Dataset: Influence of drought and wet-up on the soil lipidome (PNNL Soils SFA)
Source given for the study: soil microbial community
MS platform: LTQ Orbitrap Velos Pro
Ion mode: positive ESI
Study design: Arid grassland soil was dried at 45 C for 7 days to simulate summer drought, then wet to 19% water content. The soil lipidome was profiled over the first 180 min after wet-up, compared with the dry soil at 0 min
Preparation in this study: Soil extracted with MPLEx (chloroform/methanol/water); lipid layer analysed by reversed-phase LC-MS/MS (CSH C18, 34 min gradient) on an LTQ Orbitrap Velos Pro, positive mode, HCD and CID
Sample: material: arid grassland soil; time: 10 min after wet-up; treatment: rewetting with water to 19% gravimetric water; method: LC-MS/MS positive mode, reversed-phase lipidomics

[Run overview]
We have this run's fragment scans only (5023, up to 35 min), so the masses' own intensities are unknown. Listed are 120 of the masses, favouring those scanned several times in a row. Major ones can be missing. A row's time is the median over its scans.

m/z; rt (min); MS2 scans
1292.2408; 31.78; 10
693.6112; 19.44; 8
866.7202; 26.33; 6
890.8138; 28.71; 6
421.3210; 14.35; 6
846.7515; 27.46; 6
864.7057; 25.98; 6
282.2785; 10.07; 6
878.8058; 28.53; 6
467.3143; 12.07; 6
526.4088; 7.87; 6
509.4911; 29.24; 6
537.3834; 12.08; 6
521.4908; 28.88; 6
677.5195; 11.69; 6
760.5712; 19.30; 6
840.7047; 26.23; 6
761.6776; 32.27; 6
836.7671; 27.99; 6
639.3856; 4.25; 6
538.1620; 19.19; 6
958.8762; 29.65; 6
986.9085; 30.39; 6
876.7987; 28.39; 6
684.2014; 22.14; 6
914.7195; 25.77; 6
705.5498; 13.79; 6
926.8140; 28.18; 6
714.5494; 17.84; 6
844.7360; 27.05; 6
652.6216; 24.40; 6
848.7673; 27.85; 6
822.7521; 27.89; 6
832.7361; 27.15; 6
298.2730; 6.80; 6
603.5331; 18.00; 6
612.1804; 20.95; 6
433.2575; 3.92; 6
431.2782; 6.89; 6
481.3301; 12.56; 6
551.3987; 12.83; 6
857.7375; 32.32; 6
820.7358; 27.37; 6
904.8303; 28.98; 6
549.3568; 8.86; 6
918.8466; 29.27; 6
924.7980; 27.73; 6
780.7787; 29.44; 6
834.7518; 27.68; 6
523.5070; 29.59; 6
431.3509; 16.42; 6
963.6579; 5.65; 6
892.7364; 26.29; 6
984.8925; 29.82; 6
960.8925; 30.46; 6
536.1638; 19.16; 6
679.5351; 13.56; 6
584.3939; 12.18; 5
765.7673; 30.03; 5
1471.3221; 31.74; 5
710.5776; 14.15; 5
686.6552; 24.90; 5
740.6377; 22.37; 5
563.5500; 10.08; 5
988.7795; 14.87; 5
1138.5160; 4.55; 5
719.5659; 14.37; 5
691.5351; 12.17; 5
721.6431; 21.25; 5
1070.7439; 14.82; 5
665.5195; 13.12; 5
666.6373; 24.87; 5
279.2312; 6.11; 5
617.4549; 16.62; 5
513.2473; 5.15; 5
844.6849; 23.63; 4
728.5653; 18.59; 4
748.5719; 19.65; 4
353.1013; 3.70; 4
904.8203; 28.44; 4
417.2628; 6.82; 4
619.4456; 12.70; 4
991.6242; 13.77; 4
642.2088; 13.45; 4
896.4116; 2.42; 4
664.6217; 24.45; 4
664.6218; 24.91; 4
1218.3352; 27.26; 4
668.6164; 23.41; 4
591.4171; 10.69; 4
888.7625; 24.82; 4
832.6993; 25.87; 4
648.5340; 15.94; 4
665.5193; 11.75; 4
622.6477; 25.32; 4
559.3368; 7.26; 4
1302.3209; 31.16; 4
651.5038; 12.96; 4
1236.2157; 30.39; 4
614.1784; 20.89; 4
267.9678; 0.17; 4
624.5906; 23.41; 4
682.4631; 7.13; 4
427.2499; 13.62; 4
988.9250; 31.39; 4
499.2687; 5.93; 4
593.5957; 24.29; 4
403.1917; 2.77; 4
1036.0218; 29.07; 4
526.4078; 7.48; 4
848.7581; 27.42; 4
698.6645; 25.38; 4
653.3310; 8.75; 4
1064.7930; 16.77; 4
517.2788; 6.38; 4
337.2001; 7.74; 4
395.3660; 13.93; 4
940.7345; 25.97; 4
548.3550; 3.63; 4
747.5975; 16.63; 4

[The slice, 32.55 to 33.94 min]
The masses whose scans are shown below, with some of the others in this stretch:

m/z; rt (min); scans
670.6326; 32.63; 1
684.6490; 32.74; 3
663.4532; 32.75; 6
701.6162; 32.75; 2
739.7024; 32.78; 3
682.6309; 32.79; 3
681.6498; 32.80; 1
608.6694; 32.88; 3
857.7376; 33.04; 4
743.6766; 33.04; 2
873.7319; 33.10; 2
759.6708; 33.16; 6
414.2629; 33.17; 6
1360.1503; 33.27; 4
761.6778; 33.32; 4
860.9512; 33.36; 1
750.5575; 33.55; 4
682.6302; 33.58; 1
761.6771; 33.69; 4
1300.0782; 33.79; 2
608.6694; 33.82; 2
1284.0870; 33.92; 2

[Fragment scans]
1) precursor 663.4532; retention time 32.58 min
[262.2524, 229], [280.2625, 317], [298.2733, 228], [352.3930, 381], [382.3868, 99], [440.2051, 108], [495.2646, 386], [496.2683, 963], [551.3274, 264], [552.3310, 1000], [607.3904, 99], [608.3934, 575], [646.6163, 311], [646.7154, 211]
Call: Ion formula C42H64O4P+; adduct and structure open. Some main peaks are unassigned, so the spectrum may be mixed.

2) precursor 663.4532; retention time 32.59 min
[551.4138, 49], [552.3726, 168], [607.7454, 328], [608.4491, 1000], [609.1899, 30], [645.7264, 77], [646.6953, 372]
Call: Ion formula C42H64O4P+; adduct and structure open. A better scan would help confirm this. Some main peaks are unassigned, so the spectrum may be mixed.

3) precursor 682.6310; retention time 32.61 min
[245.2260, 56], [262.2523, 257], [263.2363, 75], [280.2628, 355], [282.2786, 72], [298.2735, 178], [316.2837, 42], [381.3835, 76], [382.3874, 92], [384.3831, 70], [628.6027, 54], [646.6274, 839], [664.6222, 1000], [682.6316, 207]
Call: Likely formula C42H83NO5 ([M+H]+, ion C42H84NO5+). Estimated probability 0.86. Likely class: Sphingolipids.
Fragment ions:
m/z 245.2260 C18H29+
m/z 262.2523 C18H32N+
m/z 263.2363 C18H31O+
m/z 280.2628 C18H34NO+
m/z 282.2786 C18H36NO+
m/z 298.2735 C18H36NO2+
m/z 316.2837 C18H38NO3+
m/z 384.3831 C24H50NO2+
m/z 628.6027 C42H78NO2+ loss of 3 H2O
m/z 664.6222 C42H82NO4+ loss of H2O
m/z 682.6316 C42H84NO5+ precursor

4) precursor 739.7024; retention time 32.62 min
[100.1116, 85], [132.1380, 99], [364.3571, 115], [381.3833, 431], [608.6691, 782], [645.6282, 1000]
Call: Ranked ion formulas (unconfirmed): C49H91N2O2+, score 0.48. By mass alone: 132.1380 C7H18NO+, 100.1116 C6H14N+.

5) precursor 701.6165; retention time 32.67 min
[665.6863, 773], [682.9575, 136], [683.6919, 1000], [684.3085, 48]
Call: Best ion formula, uncertain: C44H81N2O4+. A better scan would help confirm this. Some main peaks are unassigned, so the spectrum may be mixed.

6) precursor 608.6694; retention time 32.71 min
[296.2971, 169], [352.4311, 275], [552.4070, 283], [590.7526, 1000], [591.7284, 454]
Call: Reads as inorganic or metal-containing ion. A better scan would help confirm this. Estimated probability 0.78.

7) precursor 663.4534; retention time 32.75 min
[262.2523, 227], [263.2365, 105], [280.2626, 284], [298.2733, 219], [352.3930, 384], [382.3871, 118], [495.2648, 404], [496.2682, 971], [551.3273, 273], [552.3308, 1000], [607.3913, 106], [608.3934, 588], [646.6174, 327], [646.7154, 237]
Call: Ion formula C42H64O4P+; adduct and structure open. Some main peaks are unassigned, so the spectrum may be mixed.

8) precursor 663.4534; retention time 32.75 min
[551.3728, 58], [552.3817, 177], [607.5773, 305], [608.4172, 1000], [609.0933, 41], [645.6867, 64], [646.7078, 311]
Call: Ion formula C42H64O4P+; adduct and structure open. A better scan would help confirm this.

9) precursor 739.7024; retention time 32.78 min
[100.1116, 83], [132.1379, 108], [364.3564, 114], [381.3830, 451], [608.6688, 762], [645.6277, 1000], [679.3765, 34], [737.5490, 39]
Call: Ranked ion formulas (unconfirmed): C49H91N2O2+, score 0.41. By mass alone: 132.1379 C7H18NO+, 100.1116 C6H14N+.

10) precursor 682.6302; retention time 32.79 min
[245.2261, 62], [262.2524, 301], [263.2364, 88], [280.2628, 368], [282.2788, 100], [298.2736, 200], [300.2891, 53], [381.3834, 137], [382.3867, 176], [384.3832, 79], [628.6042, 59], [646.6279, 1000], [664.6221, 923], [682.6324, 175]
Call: Best ion formula, uncertain: C42H84NO5+. Estimated probability 0.86. Likely class: Sphingolipids.
Fragment ions:
m/z 245.2261 C18H29+
m/z 262.2524 C18H32N+
m/z 263.2364 C18H31O+
m/z 280.2628 C18H34NO+
m/z 282.2788 C18H36NO+
m/z 298.2736 C18H36NO2+
m/z 300.2891 C18H38NO2+
m/z 384.3832 C24H50NO2+
m/z 664.6221 C42H82NO4+ loss of H2O
m/z 682.6324 C42H84NO5+ precursor

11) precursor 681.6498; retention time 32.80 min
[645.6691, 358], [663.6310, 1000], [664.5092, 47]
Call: Ion formula C42H85N2O4+; adduct and structure open. A better scan would help confirm this.

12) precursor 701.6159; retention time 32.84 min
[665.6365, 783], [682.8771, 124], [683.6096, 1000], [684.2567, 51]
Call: Best ion formula, uncertain: C44H81N2O4+. Estimated probability 0.88.
Fragment ions:
m/z 683.6096 C44H79N2O3+ loss of H2O
Chance of each structure for C44H80N2O4 [M+H]+:
CCCCCCC(O)CCCCCCCCCCC(=O)NCc1cccc(CNC(=O)CCCCCCCCCCC(O)CCCCCC)c1: 0.35
1-N,3-N-bis(12-hydroxyoctadecyl)benzene-1,3-dicarboxamide, CCCCCCC(O)CCCCCCCCCCCNC(=O)c1cccc(C(=O)NCCCCCCCCCCCC(O)CCCCCC)c1: 0.04
none of these: 0.61

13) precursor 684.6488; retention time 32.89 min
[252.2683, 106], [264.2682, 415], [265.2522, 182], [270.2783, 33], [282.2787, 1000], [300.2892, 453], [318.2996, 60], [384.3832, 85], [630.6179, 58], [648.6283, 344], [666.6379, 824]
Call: Likely formula C42H85NO5 ([M+H]+, ion C42H86NO5+). Estimated probability 0.99.
Fragment ions:
m/z 252.2683 C17H34N+
m/z 264.2682 C18H34N+
m/z 265.2522 C18H33O+
m/z 282.2787 C18H36NO+
m/z 300.2892 C18H38NO2+
m/z 318.2996 C18H40NO3+
m/z 384.3832 C24H50NO2+
m/z 630.6179 C42H80NO2+ loss of 3 H2O
m/z 648.6283 C42H82NO3+ loss of 2 H2O
m/z 666.6379 C42H84NO4+ loss of H2O

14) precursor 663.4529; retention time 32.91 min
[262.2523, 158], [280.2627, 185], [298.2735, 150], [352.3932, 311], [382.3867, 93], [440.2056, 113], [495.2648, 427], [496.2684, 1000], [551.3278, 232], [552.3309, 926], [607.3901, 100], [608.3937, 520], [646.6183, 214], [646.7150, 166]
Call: Ion formula C42H64O4P+; adduct and structure open. Some main peaks are unassigned, so the spectrum may be mixed.

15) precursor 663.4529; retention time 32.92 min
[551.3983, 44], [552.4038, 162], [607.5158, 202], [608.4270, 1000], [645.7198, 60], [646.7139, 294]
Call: Ion formula C42H64O4P+; adduct and structure open. A better scan would help confirm this.

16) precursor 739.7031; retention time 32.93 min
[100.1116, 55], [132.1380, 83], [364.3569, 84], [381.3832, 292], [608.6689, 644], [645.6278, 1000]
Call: Ranked ion formulas (unconfirmed): C49H91N2O2+, score 0.66. If C49H91N2O2+: assigned product ions: 645.6278 C42H81N2O2+, 608.6689 C41H86NO+, 381.3832 C24H49N2O+, 364.3569 C24H46NO+, 132.1380 C7H18NO+, 100.1116 C6H14N+.

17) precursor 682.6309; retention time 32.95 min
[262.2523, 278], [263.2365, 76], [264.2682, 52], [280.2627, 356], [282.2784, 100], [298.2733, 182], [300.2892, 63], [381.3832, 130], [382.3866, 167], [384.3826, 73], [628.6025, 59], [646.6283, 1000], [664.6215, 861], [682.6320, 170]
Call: Best ion formula, uncertain: C42H84NO5+. Estimated probability 0.86. Likely class: Sphingolipids.
Fragment ions:
m/z 262.2523 C18H32N+
m/z 263.2365 C18H31O+
m/z 264.2682 C18H34N+
m/z 280.2627 C18H34NO+
m/z 282.2784 C18H36NO+
m/z 298.2733 C18H36NO2+
m/z 300.2892 C18H38NO2+
m/z 384.3826 C24H50NO2+
m/z 628.6025 C42H78NO2+ loss of 3 H2O
m/z 664.6215 C42H82NO4+ loss of H2O
m/z 682.6320 C42H84NO5+ precursor

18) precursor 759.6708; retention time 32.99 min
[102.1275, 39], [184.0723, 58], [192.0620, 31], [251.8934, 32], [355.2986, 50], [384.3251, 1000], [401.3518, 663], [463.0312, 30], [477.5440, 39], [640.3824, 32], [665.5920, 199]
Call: Ranked ion formulas (unconfirmed): C44H92N2O5P+, score 0.19.

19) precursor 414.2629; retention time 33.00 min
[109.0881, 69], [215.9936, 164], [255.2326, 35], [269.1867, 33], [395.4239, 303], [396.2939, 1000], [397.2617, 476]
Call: Ion formula C25H36NO4+; adduct and structure open. A better scan would help confirm this.

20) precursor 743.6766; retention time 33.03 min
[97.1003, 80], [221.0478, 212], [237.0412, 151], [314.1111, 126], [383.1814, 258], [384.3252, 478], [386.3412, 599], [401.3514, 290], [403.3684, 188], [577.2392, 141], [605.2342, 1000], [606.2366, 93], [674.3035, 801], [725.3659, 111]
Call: Best ion formula, uncertain: C49H88N2NaO+. A better scan would help confirm this.

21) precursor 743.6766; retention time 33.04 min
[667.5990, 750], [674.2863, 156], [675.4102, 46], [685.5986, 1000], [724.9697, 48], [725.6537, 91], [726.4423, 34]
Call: Best ion formula, uncertain: C49H88N2NaO+. A better scan would help confirm this. Estimated probability 0.88.
Fragment ions:
m/z 685.5986 C45H78N2NaO+ loss of C4H10

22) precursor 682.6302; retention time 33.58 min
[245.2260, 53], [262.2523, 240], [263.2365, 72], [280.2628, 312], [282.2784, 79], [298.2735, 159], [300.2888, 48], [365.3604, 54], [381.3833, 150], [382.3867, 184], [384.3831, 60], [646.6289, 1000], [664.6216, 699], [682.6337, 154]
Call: Best ion formula, uncertain: C42H84NO5+. Estimated probability 0.86. Likely class: Sphingolipids.
Fragment ions:
m/z 245.2260 C18H29+
m/z 262.2523 C18H32N+
m/z 263.2365 C18H31O+
m/z 280.2628 C18H34NO+
m/z 282.2784 C18H36NO+
m/z 298.2735 C18H36NO2+
m/z 300.2888 C18H38NO2+
m/z 384.3831 C24H50NO2+
m/z 664.6216 C42H82NO4+ loss of H2O
m/z 682.6337 C42H84NO5+ precursor

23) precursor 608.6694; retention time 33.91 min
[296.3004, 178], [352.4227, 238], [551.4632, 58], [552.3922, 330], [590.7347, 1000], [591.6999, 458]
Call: Reads as inorganic or metal-containing ion. A better scan would help confirm this. Estimated probability 0.78.

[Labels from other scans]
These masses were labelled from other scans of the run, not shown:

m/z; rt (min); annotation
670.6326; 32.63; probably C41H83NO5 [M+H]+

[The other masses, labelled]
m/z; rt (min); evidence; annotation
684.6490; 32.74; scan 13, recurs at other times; probably C42H85NO5 [M+H]+ (perhaps background, or a peak's tail)
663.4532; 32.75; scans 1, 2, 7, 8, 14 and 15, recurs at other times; probably C42H64O4P+ (the spectrum may be mixed) (perhaps background, or a peak's tail)
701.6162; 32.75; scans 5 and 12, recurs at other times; tentatively C44H81N2O4+ (the spectrum may be mixed) (perhaps background, or a peak's tail)
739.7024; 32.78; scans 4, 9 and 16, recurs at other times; unknown (perhaps background, or a peak's tail)
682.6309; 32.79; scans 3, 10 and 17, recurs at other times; probably C42H83NO5 [M+H]+ (perhaps background, or a peak's tail)
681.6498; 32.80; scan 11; probably C42H85N2O4+
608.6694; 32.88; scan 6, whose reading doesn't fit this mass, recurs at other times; unknown (perhaps background, or a peak's tail)
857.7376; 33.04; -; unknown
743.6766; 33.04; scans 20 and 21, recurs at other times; tentatively C49H88N2NaO+ (perhaps background, or a peak's tail)
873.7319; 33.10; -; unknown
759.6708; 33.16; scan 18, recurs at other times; unknown (perhaps background, or a peak's tail)
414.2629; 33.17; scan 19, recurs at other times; probably C25H36NO4+ (perhaps background, or a peak's tail)
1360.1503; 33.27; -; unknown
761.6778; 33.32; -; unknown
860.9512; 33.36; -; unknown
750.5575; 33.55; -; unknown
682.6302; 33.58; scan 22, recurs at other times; tentatively C42H84NO5+ (perhaps background, or a peak's tail)
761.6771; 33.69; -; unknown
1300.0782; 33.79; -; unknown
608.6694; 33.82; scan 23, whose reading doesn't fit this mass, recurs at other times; unknown (perhaps background, or a peak's tail)
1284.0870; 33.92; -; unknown